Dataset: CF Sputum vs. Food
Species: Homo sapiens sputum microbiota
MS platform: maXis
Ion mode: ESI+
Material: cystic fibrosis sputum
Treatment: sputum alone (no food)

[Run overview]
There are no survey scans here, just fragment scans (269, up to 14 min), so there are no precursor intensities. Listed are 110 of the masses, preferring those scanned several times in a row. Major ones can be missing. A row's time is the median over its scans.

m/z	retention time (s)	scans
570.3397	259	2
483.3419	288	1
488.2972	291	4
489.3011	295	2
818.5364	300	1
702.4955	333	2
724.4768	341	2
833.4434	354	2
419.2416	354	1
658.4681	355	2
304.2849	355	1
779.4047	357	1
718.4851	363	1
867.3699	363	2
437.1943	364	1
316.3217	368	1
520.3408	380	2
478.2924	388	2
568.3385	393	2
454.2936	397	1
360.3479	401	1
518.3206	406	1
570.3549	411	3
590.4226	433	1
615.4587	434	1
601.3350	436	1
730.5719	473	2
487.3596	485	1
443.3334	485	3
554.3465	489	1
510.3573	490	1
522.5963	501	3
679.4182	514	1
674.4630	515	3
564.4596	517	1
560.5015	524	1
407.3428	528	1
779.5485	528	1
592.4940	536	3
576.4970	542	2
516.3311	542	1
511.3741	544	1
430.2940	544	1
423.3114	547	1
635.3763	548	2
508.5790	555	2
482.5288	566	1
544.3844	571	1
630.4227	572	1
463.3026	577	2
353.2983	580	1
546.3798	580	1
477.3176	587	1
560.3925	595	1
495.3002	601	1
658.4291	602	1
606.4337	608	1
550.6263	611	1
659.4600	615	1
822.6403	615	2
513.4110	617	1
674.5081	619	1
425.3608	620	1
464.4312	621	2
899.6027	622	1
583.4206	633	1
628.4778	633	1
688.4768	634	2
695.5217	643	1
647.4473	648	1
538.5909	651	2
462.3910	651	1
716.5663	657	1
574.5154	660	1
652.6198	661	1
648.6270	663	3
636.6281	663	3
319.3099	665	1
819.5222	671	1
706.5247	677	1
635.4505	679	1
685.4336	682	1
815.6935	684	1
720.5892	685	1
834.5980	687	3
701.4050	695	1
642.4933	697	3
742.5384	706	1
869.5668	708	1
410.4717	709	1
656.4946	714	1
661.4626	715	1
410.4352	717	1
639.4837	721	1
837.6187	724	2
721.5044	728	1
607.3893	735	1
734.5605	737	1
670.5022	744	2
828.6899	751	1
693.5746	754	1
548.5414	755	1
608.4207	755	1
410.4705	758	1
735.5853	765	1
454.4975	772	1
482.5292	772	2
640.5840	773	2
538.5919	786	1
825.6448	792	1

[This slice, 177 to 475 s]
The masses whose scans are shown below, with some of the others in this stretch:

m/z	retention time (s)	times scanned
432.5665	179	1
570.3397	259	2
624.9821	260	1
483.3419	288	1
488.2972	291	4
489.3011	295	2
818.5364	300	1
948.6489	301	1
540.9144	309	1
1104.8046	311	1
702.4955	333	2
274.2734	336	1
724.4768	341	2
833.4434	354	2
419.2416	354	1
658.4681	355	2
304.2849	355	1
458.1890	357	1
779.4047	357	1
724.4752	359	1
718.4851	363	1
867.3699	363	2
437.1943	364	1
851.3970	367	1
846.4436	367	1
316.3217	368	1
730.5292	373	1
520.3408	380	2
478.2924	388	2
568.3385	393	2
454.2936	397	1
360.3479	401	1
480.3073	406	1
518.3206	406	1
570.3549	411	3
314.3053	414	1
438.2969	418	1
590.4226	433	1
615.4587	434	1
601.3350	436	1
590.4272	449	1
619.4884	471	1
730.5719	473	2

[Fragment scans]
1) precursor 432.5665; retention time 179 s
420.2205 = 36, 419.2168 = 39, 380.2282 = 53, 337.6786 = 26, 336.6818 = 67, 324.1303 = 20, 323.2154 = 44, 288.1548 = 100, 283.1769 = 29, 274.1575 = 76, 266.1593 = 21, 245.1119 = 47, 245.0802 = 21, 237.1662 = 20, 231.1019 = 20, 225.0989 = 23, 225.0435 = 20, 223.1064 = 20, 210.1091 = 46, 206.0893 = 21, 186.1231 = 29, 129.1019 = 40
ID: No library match. Formula: undetermined.

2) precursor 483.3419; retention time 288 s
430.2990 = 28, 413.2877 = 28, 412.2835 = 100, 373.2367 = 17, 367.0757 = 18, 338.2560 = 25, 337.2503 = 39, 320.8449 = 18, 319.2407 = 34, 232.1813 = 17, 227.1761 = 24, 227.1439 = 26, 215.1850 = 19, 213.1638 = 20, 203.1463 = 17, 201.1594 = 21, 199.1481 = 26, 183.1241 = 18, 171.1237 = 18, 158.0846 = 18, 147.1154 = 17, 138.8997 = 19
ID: [M+NH4]+ of C26H43NO6; probably glycocholic acid, CC(CCC(=O)NCC(=O)O)C1CCC2C3C(O)CC4CC(O)CCC4(C)C3CC(O)C12C or a near isomer.

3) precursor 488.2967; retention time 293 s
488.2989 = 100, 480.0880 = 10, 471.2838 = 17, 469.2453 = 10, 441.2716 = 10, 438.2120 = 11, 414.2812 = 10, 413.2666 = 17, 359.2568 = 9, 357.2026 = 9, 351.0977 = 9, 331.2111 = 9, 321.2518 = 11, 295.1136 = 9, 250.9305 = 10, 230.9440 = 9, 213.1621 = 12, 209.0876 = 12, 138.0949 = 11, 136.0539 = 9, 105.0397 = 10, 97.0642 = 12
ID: Elutes with scan 2, and the two masses fit one molecule, C26H43NO6, as [M+NH4]+ there and [M+Na]+ here. So this ion is probably C26H43NNaO6+.

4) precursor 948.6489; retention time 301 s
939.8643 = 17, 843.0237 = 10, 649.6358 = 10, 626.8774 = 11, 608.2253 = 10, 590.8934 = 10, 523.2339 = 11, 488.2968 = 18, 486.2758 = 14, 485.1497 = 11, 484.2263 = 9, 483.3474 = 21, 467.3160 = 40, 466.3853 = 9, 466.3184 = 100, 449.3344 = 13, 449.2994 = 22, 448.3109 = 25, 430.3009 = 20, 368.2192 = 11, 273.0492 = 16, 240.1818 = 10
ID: Tentative composition C52H90N3O12+. This ion alone may not settle the call. Confidence 0.88.
Peaks: 273.0492 = C10H11NO8+•; 368.2192 = C18H30N3O5+; 466.3184 = C26H44NO6+; 466.3853 = C23H52N3O6+; 467.3160 = C30H43O4+; 483.3474 = C31H47O4+; 486.2758 = C30H36N3O3+

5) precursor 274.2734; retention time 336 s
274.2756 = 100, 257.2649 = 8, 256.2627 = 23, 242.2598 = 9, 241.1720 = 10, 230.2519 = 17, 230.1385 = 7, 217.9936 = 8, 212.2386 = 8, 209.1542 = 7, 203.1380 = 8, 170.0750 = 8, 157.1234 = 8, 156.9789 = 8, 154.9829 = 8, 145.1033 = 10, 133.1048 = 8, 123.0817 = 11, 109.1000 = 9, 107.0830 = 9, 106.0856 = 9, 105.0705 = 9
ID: Tentative composition C16H36NO2+.

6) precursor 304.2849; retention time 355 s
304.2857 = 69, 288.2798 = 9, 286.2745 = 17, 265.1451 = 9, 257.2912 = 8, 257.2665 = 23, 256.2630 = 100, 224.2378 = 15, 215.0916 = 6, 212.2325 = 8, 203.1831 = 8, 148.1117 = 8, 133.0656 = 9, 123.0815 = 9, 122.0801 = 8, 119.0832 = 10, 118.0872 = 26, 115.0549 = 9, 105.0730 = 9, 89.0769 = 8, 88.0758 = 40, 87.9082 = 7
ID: Composition C17H38NO3+; not identified further. Confidence 0.92.
Peaks: 88.0758 = C4H10NO+; 118.0872 = C5H12NO2+; 123.0815 = C8H11O+; 224.2378 = C15H30N+; 256.2630 = C16H34NO+ (CH4O2 lost); 286.2745 = C17H36NO2+ (H2O lost); 304.2857 = C17H38NO3+ precursor

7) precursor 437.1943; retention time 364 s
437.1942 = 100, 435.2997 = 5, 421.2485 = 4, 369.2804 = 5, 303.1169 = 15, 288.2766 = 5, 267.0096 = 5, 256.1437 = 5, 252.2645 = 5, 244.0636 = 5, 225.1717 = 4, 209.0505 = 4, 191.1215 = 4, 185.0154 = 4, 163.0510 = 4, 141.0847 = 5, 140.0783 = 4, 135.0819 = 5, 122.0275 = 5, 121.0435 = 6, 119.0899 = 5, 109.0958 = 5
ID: Tentative composition C24H30NaO6+. A better scan would help confirm this.

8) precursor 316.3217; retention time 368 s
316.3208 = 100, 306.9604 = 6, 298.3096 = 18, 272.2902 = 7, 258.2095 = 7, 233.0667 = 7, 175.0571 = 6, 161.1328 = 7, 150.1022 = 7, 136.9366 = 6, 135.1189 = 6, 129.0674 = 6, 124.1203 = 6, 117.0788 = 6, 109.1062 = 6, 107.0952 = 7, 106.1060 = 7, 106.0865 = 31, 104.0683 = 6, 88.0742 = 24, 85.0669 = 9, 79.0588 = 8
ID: Tentative composition C19H42NO2+.

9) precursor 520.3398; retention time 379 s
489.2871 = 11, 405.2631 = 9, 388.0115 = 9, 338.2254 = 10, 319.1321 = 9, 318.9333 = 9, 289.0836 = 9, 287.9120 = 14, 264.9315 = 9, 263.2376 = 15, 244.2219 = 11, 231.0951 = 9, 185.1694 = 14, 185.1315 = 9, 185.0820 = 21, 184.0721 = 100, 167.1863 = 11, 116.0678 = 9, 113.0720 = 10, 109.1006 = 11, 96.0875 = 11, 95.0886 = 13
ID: Composition C26H51NO7P+; not identified further.

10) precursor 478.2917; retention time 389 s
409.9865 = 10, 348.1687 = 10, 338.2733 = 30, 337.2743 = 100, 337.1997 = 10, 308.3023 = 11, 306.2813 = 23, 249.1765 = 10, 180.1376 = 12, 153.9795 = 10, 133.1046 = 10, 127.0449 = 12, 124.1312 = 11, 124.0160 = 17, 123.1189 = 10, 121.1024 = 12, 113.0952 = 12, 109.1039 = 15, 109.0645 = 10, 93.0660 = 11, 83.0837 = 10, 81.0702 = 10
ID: [M+H]+ of LPE 18:2, C23H44NO7P (rule-based lipid annotation). The chain is known only by its carbons and double bonds.
Peaks: 81.0702 = C6H9+; 109.0645 = C7H9O+; 124.0160 = C2H7NO3P+; 337.2743 = C21H37O3+

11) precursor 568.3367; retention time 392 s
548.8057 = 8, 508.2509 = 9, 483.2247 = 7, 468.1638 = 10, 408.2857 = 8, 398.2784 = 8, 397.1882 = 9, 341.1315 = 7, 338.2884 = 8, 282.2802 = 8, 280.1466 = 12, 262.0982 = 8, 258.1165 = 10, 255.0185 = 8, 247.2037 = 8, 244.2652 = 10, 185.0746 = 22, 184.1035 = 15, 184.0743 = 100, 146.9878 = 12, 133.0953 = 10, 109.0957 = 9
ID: A weak lead: LPC 22:6, C30H50NO7P, [M+H]+. A better scan would help confirm this. Confidence 0.59.
Peaks: 282.2802 = C18H36NO+

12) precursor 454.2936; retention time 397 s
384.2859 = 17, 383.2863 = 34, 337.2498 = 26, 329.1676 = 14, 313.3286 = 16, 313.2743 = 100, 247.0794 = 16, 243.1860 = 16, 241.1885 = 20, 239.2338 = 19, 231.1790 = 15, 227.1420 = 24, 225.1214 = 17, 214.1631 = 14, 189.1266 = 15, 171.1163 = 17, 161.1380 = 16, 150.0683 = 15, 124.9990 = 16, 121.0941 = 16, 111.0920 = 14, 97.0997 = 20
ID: [M+H]+ of LPE 16:0, C21H44NO7P (rule-based lipid annotation).
Peaks: 171.1163 = C13H15+; 227.1420 = C9H24O4P+; 313.2743 = C19H37O3+; 337.2498 = C17H38O4P+

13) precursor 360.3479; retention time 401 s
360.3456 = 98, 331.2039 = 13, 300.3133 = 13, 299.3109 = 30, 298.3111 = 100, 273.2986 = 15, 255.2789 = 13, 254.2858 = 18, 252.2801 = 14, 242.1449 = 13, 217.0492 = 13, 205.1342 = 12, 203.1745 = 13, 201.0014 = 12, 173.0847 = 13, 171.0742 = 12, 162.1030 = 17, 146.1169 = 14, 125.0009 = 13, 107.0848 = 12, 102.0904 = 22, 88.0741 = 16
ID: Tentative composition C21H46NO3+.

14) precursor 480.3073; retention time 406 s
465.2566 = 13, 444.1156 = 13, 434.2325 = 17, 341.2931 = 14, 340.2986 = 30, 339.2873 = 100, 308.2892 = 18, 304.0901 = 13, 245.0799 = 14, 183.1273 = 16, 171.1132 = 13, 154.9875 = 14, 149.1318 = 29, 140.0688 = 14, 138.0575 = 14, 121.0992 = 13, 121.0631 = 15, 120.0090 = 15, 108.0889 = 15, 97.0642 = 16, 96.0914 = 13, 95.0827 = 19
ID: Composition C23H47NO7P+; not identified further. A better scan would help confirm this. Some main peaks are unassigned, so the spectrum may be mixed.

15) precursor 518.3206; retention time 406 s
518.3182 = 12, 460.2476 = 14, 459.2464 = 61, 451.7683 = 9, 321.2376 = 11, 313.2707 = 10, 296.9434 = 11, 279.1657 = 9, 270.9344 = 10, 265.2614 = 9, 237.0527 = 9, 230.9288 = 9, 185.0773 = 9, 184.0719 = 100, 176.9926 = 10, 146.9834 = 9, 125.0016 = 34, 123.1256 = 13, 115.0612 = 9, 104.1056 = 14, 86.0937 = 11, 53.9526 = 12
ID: Composition C24H50NNaO7P+; not identified further. A better scan would help confirm this.

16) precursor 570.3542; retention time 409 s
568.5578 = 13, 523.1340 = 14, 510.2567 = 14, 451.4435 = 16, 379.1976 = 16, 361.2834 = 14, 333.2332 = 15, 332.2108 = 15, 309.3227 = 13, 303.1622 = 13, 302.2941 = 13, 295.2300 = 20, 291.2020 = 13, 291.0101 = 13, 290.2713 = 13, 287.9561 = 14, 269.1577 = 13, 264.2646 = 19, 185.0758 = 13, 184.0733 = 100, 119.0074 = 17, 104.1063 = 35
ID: lysophosphatidylcholine; LPC 22:5; C30H52NO7P; [M+H]+. The chain is known only by its carbons and double bonds.
Peaks: 104.1063 = C5H14NO+; 295.2300 = C21H29N+•; 303.1622 = C21H21NO+•

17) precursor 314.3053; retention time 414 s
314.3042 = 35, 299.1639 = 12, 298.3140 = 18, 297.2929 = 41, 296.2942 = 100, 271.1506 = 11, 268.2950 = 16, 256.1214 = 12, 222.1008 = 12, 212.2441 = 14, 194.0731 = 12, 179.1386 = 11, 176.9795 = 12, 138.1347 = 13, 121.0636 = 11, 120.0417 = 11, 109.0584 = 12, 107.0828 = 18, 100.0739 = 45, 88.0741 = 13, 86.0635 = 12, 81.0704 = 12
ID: Composition C19H40NO2+; not identified further. Some main peaks are unassigned, so the spectrum may be mixed.

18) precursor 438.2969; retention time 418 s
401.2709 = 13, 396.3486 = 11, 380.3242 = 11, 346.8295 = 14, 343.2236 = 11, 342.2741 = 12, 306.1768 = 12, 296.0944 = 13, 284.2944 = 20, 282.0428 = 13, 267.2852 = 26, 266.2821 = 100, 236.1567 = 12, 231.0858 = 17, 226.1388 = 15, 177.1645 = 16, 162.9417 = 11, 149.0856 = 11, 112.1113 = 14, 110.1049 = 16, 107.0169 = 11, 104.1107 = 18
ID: Composition C21H45NO6P+; not identified further. A better scan would help confirm this.

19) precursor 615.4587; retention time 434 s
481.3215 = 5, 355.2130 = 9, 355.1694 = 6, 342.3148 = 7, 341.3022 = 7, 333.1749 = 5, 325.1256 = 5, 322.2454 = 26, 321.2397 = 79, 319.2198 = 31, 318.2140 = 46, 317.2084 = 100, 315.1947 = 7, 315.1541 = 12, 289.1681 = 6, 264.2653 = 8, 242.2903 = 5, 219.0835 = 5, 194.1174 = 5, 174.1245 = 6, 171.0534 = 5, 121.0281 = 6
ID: Tentative composition C36H64NaO6+.
Peaks: 121.0281 = C7H5O2+; 219.0835 = C7H16NaO6+; 317.2084 = C18H30NaO3+; 321.2397 = C18H34NaO3+; 355.2130 = C19H31O6+

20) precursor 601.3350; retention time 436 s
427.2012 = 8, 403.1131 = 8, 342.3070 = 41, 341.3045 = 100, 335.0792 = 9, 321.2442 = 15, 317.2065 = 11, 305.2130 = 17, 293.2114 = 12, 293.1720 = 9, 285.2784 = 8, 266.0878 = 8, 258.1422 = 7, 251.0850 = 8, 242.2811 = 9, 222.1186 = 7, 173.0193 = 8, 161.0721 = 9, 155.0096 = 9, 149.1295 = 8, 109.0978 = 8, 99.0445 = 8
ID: Probably LPI 18:0, C27H53O12P, as [M+H]+. A better scan would help confirm this. Confidence 0.70.
Peaks: 99.0445 = C5H7O2+; 251.0850 = C20H11+; 285.2784 = C18H37O2+; 293.2114 = C18H29O3+; 305.2130 = C19H29O3+; 321.2442 = C20H33O3+; 341.3045 = C21H41O3+

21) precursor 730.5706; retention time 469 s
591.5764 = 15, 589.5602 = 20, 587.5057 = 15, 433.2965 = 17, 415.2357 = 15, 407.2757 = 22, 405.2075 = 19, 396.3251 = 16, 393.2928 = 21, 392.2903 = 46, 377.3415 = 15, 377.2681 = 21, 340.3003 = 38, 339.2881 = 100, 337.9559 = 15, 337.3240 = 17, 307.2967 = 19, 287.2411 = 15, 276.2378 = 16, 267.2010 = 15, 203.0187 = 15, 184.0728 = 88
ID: Tentative composition C41H81NO7P+. A better scan would help confirm this.

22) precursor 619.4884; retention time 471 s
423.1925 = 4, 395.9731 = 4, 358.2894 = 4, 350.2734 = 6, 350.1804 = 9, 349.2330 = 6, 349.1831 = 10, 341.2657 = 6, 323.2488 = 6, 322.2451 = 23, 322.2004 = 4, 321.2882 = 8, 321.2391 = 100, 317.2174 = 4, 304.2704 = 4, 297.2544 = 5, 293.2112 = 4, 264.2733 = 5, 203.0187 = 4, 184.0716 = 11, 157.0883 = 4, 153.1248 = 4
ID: Tentative composition C36H68NaO6+. A better scan would help confirm this. Confidence 0.60.
Peaks: 153.1248 = C8H18NaO+; 293.2112 = C18H29O3+; 321.2391 = C18H34NaO3+; 341.2657 = C18H38NaO4+

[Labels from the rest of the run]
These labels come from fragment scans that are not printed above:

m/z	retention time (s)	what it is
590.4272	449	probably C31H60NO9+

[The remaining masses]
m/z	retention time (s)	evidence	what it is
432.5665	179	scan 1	unknown
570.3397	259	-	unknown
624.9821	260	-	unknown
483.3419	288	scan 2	likely glycocholic acid or an isomer, C26H43NO6 [M+NH4]+
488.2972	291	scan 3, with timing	probably [M+Na]+ of the molecule that gives 483.3419 (likely glycocholic acid or an isomer)
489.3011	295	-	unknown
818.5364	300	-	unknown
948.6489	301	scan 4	tentatively C52H90N3O12+
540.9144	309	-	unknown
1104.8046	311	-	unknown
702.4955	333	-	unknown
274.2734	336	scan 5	tentatively C16H36NO2+
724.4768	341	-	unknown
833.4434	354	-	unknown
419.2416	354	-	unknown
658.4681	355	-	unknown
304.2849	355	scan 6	C17H38NO3+
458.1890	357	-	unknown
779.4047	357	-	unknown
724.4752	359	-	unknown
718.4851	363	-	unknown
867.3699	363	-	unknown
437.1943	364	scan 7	tentatively C24H30NaO6+
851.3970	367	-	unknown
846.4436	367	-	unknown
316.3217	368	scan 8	tentatively C19H42NO2+
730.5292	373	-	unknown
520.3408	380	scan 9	probably C26H51NO7P+
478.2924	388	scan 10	LPE 18:2, C23H44NO7P [M+H]+
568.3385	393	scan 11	tentatively LPC 22:6, C30H50NO7P [M+H]+
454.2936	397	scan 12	LPE 16:0, C21H44NO7P [M+H]+
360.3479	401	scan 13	tentatively C21H46NO3+
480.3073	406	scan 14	probably C23H47NO7P+ (the spectrum may be mixed)
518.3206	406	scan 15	probably C24H50NNaO7P+
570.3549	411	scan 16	LPC 22:5, C30H52NO7P [M+H]+
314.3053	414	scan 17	probably C19H40NO2+ (the spectrum may be mixed)
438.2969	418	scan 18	probably C21H45NO6P+
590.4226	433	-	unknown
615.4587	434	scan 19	tentatively C36H64NaO6+
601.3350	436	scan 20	likely LPI 18:0, C27H53O12P [M+H]+
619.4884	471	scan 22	tentatively C36H68NaO6+
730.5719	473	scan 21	tentatively C41H81NO7P+

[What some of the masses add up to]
- At 288 s, 2 masses probably come from one molecule, likely glycocholic acid or an isomer (C26H43NO6): 483.3419 [M+NH4]+ and 488.2972 [M+Na]+.